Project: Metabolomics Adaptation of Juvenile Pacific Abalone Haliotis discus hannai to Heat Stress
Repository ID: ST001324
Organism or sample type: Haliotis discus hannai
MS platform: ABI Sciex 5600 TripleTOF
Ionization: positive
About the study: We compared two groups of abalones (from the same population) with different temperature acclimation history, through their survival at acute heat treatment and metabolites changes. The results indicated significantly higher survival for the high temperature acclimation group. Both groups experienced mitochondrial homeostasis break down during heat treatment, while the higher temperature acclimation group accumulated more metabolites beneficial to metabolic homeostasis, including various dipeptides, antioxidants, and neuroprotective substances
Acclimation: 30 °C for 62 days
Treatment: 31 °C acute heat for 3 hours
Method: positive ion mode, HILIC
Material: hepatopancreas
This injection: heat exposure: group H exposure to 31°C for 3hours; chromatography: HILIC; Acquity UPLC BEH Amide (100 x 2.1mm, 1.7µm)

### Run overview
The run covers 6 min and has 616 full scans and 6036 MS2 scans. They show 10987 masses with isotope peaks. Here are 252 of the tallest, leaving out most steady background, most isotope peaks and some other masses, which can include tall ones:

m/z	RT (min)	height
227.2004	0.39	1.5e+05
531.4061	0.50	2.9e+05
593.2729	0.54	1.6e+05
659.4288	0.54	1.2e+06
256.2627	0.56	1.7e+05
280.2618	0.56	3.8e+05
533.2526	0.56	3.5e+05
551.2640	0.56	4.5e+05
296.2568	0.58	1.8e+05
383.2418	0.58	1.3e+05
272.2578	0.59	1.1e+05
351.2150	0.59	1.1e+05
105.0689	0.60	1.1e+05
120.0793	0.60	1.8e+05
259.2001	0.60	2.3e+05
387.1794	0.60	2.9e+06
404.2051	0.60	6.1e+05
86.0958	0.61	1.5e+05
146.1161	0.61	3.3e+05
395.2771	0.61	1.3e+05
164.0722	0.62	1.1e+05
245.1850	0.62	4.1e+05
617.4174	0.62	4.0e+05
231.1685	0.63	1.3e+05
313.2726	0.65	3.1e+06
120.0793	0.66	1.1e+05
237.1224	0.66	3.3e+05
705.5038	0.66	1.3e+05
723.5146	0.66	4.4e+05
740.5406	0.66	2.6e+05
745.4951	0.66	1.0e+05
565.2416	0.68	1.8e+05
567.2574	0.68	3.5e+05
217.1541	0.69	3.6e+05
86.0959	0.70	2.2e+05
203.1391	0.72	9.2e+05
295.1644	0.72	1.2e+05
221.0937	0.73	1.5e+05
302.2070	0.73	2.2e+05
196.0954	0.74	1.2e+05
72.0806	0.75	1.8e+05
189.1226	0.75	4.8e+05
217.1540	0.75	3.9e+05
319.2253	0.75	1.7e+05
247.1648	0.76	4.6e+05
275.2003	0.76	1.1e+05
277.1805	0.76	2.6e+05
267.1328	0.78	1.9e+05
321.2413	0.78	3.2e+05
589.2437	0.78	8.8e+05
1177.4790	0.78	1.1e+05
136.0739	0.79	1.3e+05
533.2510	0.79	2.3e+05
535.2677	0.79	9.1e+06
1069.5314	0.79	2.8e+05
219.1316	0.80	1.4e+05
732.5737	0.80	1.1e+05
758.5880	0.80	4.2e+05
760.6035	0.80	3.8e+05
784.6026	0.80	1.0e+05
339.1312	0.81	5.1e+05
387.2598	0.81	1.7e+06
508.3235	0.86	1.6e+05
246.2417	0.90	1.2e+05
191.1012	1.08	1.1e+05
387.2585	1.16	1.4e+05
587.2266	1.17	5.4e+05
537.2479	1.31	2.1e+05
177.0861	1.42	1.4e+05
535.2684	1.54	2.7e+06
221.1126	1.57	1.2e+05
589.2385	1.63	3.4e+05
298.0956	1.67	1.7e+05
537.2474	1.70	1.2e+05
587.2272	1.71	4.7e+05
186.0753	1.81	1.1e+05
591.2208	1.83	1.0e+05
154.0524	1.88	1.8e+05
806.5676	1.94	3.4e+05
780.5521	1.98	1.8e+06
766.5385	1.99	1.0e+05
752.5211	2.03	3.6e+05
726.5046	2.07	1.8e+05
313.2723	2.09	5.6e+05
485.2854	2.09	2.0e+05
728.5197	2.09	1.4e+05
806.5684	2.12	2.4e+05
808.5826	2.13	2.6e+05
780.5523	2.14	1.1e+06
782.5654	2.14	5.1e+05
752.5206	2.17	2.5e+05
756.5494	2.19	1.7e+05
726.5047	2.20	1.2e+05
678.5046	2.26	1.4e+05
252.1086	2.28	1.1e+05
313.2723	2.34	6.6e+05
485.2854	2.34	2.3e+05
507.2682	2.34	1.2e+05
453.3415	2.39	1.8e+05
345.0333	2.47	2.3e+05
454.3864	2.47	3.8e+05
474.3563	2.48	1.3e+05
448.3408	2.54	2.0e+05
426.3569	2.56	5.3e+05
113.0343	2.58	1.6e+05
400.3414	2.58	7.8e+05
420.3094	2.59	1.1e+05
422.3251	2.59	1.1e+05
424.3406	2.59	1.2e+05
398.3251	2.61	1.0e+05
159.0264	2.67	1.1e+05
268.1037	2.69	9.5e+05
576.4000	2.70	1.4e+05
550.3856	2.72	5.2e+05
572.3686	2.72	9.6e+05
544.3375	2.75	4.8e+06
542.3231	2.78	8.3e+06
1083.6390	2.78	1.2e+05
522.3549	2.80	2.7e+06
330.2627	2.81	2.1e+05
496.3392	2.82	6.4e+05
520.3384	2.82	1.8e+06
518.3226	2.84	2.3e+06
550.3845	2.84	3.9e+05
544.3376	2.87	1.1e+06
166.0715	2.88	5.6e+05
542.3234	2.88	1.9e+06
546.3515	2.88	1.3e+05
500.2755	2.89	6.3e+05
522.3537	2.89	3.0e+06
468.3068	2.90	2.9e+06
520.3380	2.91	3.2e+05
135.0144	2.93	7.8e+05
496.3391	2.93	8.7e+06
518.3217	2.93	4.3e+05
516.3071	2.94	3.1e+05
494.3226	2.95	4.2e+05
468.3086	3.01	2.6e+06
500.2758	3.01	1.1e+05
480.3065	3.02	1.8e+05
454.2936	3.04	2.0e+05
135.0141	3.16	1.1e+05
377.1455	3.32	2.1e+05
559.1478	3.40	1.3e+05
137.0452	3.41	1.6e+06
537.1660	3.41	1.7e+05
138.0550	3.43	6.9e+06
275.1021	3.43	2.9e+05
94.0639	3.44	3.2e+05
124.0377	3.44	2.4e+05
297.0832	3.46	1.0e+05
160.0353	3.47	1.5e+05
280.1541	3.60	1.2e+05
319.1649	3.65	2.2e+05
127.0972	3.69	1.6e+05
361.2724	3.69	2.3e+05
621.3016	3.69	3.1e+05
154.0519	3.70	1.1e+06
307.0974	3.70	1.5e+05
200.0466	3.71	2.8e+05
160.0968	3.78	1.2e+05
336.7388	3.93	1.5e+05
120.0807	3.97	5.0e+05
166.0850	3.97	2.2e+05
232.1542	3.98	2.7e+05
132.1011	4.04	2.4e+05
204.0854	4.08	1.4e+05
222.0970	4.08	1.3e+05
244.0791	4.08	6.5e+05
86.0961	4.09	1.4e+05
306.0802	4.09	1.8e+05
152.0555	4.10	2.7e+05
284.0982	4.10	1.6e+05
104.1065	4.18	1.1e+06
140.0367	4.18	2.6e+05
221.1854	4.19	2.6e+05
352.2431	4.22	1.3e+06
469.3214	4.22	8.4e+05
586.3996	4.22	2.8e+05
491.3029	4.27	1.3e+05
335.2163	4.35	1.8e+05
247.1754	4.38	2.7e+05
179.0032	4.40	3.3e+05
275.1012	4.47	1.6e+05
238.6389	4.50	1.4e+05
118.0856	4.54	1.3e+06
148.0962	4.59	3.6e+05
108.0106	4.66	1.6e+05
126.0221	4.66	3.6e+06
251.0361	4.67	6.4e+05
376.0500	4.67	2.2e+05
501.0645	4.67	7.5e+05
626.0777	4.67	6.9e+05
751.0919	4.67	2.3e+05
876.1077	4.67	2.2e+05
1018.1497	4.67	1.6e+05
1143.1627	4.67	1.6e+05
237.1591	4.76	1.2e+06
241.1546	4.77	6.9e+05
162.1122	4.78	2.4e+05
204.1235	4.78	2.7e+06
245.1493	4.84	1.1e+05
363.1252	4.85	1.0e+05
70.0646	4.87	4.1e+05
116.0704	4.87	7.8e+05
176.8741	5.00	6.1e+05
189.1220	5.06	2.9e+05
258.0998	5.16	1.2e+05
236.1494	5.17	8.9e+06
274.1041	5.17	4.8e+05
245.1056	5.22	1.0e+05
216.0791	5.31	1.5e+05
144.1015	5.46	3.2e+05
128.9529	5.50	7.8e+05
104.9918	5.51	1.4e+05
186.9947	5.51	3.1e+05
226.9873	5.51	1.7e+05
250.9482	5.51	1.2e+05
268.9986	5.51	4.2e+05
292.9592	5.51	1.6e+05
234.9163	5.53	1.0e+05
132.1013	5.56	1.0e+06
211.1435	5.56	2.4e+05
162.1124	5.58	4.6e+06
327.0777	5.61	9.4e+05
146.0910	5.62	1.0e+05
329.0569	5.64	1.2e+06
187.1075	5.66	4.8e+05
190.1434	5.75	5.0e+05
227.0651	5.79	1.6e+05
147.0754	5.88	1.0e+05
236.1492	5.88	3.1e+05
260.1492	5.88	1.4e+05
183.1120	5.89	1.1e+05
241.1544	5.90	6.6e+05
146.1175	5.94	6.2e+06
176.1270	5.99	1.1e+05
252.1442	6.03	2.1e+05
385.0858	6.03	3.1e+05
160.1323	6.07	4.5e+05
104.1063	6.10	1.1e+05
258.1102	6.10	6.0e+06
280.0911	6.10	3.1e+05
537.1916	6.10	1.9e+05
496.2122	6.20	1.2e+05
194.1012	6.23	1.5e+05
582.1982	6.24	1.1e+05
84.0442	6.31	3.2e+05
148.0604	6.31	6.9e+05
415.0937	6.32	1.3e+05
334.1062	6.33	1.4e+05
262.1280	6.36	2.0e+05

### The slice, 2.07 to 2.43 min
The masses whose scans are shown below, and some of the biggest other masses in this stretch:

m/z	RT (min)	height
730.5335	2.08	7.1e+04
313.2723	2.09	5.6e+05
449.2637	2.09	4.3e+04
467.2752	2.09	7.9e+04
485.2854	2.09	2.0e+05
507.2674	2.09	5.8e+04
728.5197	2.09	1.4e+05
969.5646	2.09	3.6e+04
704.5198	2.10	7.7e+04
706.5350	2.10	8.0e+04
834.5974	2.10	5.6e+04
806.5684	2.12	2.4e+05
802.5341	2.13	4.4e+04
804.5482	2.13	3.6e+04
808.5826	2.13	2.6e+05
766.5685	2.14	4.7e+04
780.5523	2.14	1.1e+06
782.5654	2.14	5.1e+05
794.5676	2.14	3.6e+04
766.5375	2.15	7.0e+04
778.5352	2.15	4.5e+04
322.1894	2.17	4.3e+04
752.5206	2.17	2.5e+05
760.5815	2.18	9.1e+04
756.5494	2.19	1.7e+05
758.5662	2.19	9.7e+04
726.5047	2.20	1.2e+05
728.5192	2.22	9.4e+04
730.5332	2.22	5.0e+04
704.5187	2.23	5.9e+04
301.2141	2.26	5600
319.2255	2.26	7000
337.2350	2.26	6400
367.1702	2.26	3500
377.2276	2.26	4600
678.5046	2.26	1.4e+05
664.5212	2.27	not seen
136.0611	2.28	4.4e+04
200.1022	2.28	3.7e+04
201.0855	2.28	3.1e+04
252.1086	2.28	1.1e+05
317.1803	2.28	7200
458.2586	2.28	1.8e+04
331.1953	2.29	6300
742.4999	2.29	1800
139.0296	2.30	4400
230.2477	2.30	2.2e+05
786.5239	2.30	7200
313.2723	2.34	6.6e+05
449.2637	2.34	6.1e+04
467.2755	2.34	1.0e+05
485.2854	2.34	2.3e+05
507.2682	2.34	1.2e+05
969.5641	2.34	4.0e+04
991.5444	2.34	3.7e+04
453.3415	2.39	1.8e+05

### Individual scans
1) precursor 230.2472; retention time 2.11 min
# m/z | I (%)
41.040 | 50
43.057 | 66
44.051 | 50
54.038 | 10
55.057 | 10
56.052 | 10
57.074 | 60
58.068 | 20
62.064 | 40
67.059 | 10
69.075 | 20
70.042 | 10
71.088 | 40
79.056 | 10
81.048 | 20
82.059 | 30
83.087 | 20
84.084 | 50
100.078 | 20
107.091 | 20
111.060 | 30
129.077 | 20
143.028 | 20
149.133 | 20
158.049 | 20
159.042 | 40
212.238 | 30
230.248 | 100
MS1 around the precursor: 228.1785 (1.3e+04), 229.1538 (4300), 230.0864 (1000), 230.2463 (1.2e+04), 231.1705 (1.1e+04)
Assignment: Tentative composition C14H32NO+. Much of the strong signal is not assigned to this ion.

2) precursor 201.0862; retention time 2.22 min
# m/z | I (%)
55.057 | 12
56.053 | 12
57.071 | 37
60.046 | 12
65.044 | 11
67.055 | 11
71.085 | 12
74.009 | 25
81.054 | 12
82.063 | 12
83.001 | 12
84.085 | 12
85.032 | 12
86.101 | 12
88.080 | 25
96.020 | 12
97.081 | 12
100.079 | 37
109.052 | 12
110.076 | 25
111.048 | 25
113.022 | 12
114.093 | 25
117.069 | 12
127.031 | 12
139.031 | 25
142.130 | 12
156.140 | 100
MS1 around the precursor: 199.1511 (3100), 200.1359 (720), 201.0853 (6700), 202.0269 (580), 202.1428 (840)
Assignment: Low-mass fragments fit 71.085 C5H11+, 67.055 C5H7+, 60.046 C2H6NO+.

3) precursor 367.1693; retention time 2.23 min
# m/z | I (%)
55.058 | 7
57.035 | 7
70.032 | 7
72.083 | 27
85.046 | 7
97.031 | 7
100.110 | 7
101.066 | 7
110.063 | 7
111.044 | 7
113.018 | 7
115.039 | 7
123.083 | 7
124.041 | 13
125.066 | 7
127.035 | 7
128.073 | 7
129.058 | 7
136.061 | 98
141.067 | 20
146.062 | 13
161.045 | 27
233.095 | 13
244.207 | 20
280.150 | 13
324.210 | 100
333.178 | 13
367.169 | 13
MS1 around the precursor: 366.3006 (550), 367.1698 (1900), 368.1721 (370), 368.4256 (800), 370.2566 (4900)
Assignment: Low-mass fragments fit 72.083 C4H10N+, 57.035 C3H5O+.

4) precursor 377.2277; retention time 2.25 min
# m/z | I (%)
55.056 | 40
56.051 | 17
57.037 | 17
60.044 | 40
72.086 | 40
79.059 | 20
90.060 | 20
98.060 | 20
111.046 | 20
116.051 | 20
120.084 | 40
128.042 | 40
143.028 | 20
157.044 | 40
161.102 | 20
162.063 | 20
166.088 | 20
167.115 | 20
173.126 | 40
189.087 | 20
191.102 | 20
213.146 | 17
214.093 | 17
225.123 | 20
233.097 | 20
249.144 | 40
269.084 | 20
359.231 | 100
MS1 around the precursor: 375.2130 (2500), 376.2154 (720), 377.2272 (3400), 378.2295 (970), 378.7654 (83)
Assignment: Low-mass fragments fit 116.051 C8H6N+, 60.044 C2H6NO+, 56.051 C3H6N+.

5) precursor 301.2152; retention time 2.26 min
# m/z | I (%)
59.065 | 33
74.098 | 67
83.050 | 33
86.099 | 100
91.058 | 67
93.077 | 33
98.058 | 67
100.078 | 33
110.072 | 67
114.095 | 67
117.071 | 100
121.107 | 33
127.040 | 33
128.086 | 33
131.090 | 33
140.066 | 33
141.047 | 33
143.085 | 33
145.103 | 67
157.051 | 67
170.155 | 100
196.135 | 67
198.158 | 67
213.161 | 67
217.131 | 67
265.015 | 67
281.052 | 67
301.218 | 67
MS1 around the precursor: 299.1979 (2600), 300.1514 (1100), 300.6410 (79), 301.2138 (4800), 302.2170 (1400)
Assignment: Tentative composition C20H29O2+. Much of the strong signal is not assigned to this ion.

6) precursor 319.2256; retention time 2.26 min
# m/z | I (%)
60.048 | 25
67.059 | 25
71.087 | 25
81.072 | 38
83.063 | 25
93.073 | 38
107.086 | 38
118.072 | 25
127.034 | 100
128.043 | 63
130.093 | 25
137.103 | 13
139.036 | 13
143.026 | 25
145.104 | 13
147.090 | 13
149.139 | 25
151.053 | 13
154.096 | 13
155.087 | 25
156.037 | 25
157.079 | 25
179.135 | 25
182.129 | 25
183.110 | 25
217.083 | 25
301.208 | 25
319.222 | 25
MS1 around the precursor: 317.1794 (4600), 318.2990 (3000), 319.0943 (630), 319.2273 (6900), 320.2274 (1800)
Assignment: Tentative composition C20H31O3+. The call may need more than this one scan. Much of the strong signal is not assigned to this ion.

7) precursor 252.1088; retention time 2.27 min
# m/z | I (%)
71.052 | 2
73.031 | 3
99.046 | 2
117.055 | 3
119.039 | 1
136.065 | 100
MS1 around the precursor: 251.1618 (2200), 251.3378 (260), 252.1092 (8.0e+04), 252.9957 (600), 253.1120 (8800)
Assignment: Deoxyadenosine, C10H13N5O3, [M+H]+, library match (level 2). SMILES Nc1ncnc2c1ncn2C1CC(O)C(CO)O1 Alternative with the same formula: 5'-deoxyadenosine (CC1OC(n2cnc3c(N)ncnc32)C(O)C1O). (Nucleosides, nucleotides, and analogues / Purine nucleosides).
Peak assignments: 99.046 C5H7O2+; 117.055 C5H9O3+

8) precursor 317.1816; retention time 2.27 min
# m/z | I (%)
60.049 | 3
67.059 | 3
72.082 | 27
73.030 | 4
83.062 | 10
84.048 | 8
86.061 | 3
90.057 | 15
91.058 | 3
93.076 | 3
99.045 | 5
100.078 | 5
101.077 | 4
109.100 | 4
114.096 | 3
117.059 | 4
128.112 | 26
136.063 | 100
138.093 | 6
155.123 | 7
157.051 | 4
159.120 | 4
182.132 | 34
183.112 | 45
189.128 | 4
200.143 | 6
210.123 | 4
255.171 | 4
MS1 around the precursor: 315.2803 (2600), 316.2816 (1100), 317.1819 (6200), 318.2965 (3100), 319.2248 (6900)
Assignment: Low-mass fragments fit 100.078 C5H10NO+, 83.062 C4H7N2+, 72.082 C4H10N+.

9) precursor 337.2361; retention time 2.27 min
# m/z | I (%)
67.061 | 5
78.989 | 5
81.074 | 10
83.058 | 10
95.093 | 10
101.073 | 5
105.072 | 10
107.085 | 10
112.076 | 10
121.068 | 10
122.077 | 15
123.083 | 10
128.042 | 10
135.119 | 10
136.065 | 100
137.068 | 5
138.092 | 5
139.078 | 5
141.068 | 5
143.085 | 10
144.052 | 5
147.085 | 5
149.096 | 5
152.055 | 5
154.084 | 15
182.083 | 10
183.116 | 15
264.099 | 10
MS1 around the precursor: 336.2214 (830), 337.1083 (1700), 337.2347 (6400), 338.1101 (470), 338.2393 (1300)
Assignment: Tentative composition C20H33O4+. The call may need more than this one scan. Much of the strong signal is not assigned to this ion.

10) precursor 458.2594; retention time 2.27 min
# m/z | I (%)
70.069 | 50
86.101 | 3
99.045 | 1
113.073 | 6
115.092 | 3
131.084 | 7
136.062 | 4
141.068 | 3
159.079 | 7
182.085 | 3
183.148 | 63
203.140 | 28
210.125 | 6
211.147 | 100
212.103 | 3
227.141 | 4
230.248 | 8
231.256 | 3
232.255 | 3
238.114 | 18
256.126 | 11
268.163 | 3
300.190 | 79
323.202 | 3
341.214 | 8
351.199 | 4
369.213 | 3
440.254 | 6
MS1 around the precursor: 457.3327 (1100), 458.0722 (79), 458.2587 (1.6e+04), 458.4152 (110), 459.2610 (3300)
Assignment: Likely formula C20H35N5O7 ([M+H]+, ion C20H36N5O7+). Estimated probability 0.88. Class: Polypeptides.
Peak assignments: 113.073 C5H9N2O+; 131.084 C5H11N2O2+; 159.079 C6H11N2O3+; 203.140 C9H19N2O3+; 210.125 C10H16N3O2+; 211.147 C11H19N2O2+; 227.141 C11H19N2O3+; 238.114 C6H16N5O5+; 256.126 C6H18N5O6+; 300.190 C9H26N5O6+; 440.254 C20H34N5O6+ (H2O lost)

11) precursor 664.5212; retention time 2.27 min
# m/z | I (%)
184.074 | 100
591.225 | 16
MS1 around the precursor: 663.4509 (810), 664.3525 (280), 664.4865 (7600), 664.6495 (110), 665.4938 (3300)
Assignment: Likely the lipid LPC 28:0 (C36H74NO7P, [M+H]+). Estimated probability 0.81.
Peak assignments: 184.074 C5H15NO4P+

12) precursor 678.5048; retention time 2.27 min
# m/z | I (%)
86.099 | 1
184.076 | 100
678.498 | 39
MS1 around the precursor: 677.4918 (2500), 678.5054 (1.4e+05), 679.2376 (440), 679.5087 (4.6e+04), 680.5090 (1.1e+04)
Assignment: Likely formula C36H72NO8P ([M+H]+, ion C36H73NO8P+). Estimated probability 1.00. Class: Glycerophospholipids.

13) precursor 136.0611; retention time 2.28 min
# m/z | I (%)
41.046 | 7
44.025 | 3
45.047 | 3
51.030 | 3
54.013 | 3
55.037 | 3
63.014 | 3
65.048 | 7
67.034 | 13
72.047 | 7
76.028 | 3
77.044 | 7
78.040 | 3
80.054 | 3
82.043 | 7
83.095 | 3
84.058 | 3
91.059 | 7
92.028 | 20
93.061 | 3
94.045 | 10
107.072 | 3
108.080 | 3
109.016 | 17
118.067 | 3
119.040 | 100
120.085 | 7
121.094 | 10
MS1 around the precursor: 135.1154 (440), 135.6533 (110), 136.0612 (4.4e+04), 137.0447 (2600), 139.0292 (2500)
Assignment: Tentative composition C5H6N5+. The call may need more than this one scan. Much of the strong signal is not assigned to this ion.

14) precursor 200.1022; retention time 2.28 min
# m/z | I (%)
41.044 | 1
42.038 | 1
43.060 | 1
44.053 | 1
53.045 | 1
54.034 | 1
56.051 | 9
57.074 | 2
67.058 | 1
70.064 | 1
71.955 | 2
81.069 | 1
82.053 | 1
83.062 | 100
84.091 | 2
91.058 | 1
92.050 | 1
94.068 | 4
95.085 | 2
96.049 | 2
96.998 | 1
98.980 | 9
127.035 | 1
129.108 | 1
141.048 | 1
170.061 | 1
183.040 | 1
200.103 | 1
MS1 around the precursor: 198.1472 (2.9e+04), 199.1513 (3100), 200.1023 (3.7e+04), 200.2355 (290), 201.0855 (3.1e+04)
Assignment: Tentative composition C8H14N3O3+. Estimated probability 0.61.
Peak assignments: 56.051 C3H6N+; 83.062 C4H7N2+; 200.103 C8H14N3O3+ (precursor)

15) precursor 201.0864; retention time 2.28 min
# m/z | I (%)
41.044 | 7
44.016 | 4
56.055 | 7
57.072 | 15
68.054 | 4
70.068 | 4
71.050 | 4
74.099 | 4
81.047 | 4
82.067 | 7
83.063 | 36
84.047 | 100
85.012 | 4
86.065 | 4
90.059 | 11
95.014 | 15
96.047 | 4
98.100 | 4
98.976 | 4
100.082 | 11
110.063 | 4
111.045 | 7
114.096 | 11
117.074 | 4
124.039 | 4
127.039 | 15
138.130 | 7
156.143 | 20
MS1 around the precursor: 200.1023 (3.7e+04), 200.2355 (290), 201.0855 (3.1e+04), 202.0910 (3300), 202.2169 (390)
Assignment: Tentative composition C8H13N2O4+. Much of the strong signal is not assigned to this ion.

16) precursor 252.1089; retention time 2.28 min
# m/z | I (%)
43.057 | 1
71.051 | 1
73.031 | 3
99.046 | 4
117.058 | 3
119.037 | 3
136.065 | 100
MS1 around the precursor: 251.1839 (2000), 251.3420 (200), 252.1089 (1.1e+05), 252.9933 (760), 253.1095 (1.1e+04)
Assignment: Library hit: Deoxyadenosine; C10H13N5O3; [M+H]+; Nc1ncnc2c1ncn2C1CC(O)C(CO)O1. Could also be 5'-deoxyadenosine (CC1OC(n2cnc3c(N)ncnc32)C(O)C1O). Compound class: Nucleosides, nucleotides, and analogues > Purine nucleosides.
Peak assignments: 71.051 C4H7O+; 99.046 C5H7O2+; 119.037 C5H3N4+

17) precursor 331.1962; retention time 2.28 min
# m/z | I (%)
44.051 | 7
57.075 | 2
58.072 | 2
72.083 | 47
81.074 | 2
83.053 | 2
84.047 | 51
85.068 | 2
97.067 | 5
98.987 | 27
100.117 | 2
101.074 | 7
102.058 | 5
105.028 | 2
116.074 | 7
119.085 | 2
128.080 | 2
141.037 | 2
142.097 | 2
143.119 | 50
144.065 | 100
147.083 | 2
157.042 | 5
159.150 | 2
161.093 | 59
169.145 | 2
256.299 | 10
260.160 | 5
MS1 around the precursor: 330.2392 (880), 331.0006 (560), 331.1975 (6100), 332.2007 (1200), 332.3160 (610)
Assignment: Likely formula C14H26N4O5 ([M+H]+, ion C14H27N4O5+). Estimated probability 0.89.
Candidates for C14H26N4O5 [M+H]+, with the chance of each: COC(=O)C(CCC(N)=O)NC(=O)C(NC(=O)C(C)N)C(C)C (in silico) (0.10); not listed (0.90)
Peak assignments: 44.051 C2H6N+; 72.083 C4H10N+; 97.067 C6H9O+; 143.119 C7H15N2O+; 157.042 C9H5N2O+; 161.093 C6H13N2O3+; 260.160 C11H22N3O4+ (C3H5NO lost)

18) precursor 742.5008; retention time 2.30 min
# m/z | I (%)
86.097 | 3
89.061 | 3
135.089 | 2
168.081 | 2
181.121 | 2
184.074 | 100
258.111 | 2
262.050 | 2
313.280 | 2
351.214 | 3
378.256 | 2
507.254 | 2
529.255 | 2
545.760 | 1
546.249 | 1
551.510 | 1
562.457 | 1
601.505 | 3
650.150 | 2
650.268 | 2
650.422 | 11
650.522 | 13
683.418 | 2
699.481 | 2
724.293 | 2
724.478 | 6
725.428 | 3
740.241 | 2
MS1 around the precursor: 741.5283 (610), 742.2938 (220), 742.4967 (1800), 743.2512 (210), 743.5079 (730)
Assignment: Likely the lipid PC 32:4;O (C40H72NO9P, [M+H]+). Estimated probability 0.75.
Peak assignments: 184.074 C5H15NO4P+

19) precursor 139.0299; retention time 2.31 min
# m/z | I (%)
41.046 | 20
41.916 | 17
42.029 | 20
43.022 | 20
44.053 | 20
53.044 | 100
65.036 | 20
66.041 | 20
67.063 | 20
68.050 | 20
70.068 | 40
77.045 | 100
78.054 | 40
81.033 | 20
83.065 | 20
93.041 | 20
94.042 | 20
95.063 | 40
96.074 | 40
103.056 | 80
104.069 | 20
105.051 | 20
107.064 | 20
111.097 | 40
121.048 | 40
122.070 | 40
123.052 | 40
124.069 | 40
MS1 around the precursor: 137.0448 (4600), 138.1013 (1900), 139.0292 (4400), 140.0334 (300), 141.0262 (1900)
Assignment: No confident match or formula.

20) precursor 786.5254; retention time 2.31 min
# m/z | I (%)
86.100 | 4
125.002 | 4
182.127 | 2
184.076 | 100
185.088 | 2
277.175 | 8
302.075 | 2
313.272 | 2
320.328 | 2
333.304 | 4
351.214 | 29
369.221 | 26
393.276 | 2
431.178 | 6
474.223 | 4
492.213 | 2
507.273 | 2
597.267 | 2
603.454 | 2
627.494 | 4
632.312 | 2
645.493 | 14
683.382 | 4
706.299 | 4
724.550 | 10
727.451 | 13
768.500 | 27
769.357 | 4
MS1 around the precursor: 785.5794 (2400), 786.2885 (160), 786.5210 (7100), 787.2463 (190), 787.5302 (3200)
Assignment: Tentative composition C42H77NO10P+. Estimated probability 0.80. Class: Glycerophospholipids.
Peak assignments: 125.002 C2H6O4P+; 333.304 C19H41O4+; 431.178 C27H28O3P+

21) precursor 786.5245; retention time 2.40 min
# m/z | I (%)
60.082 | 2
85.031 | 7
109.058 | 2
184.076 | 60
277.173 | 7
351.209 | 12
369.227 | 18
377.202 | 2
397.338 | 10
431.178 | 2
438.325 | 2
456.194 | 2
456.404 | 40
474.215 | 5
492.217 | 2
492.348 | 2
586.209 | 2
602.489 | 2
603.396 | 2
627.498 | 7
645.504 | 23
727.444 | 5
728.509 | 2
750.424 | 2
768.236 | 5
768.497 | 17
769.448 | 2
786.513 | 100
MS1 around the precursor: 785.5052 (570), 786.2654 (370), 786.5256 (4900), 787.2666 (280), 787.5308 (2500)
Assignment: Tentative composition C42H77NO10P+. A better scan would help confirm this. Estimated probability 0.79.
Peak assignments: 60.082 C3H10N+; 351.209 C20H32O3P+; 431.178 C27H28O3P+; 438.325 C25H44NO5+; 492.348 C25H51NO6P+

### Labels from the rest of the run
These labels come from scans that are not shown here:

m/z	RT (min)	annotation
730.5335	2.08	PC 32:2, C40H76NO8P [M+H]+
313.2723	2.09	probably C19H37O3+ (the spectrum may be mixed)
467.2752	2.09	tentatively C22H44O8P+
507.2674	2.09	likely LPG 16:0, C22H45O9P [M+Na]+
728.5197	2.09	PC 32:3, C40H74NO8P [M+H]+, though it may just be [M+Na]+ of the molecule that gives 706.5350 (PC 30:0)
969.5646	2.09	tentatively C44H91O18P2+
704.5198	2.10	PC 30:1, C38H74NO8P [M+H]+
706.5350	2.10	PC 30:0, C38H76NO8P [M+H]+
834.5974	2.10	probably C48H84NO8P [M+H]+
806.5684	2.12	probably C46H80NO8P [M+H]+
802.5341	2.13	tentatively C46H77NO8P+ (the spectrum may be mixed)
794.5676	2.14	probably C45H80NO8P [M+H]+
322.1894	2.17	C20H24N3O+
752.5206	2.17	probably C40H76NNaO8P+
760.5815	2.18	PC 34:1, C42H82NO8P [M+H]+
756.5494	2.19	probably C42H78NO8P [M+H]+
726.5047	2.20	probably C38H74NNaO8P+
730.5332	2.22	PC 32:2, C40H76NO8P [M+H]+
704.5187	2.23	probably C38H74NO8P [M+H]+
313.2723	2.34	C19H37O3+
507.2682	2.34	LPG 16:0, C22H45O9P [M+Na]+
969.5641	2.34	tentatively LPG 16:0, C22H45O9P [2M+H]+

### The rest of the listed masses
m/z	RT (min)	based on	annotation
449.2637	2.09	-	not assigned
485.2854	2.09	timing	probably [M+H]+ of the molecule that gives 507.2674 (likely LPG 16:0)
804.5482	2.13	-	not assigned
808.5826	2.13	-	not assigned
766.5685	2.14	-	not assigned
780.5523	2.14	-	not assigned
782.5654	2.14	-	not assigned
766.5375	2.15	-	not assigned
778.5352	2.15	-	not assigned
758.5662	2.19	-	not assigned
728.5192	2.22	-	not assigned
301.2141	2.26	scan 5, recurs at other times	tentatively C20H29O2+ (the spectrum may be mixed) (perhaps background, or a peak's tail)
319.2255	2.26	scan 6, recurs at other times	tentatively C20H31O3+ (the spectrum may be mixed) (perhaps background, or a peak's tail)
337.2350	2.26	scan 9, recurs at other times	tentatively C20H33O4+ (the spectrum may be mixed) (perhaps background, or a peak's tail)
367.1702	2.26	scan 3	not assigned
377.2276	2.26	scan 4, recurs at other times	not assigned (perhaps background, or a peak's tail)
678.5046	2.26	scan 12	probably C36H72NO8P [M+H]+
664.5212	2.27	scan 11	likely LPC 28:0, C36H74NO7P [M+H]+ (not in the survey scan, so doubtful)
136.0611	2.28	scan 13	tentatively C5H6N5+ (the spectrum may be mixed)
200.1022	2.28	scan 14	tentatively C8H14N3O3+
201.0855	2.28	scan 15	tentatively C8H13N2O4+ (the spectrum may be mixed)
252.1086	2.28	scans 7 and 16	putatively Deoxyadenosine or an isomer, C10H13N5O3 [M+H]+
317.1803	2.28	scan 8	not assigned
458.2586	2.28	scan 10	probably C20H35N5O7 [M+H]+
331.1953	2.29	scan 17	probably C14H26N4O5 [M+H]+
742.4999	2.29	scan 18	likely PC 32:4;O, C40H72NO9P [M+H]+
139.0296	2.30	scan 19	not assigned
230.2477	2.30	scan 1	tentatively C14H32NO+ (the spectrum may be mixed)
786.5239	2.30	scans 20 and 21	tentatively C42H77NO10P+
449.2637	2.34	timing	probably [M+H-2H2O]+ of the molecule that gives 969.5641 (tentatively LPG 16:0)
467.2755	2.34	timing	probably [M+H-H2O]+ of the molecule that gives 969.5641 (tentatively LPG 16:0)
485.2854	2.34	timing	probably [M+H]+ of the molecule that gives 507.2682 (LPG 16:0)
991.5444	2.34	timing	probably [2M+Na]+ of the molecule that gives 507.2682 (LPG 16:0)
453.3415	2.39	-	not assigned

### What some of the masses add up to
- At 2.09 min, 2 masses probably come from one molecule, likely LPG 16:0 (C22H45O9P): 507.2674 [M+Na]+ and 485.2854 [M+H]+.
- At 2.34 min, 3 masses probably come from one molecule, LPG 16:0 (C22H45O9P): 507.2682 [M+Na]+, 485.2854 [M+H]+ and 991.5444 [2M+Na]+.
- At 2.34 min, 3 masses probably come from one molecule, tentatively LPG 16:0 (C22H45O9P): 969.5641 [2M+H]+, 467.2755 [M+H-H2O]+ and 449.2637 [M+H-2H2O]+.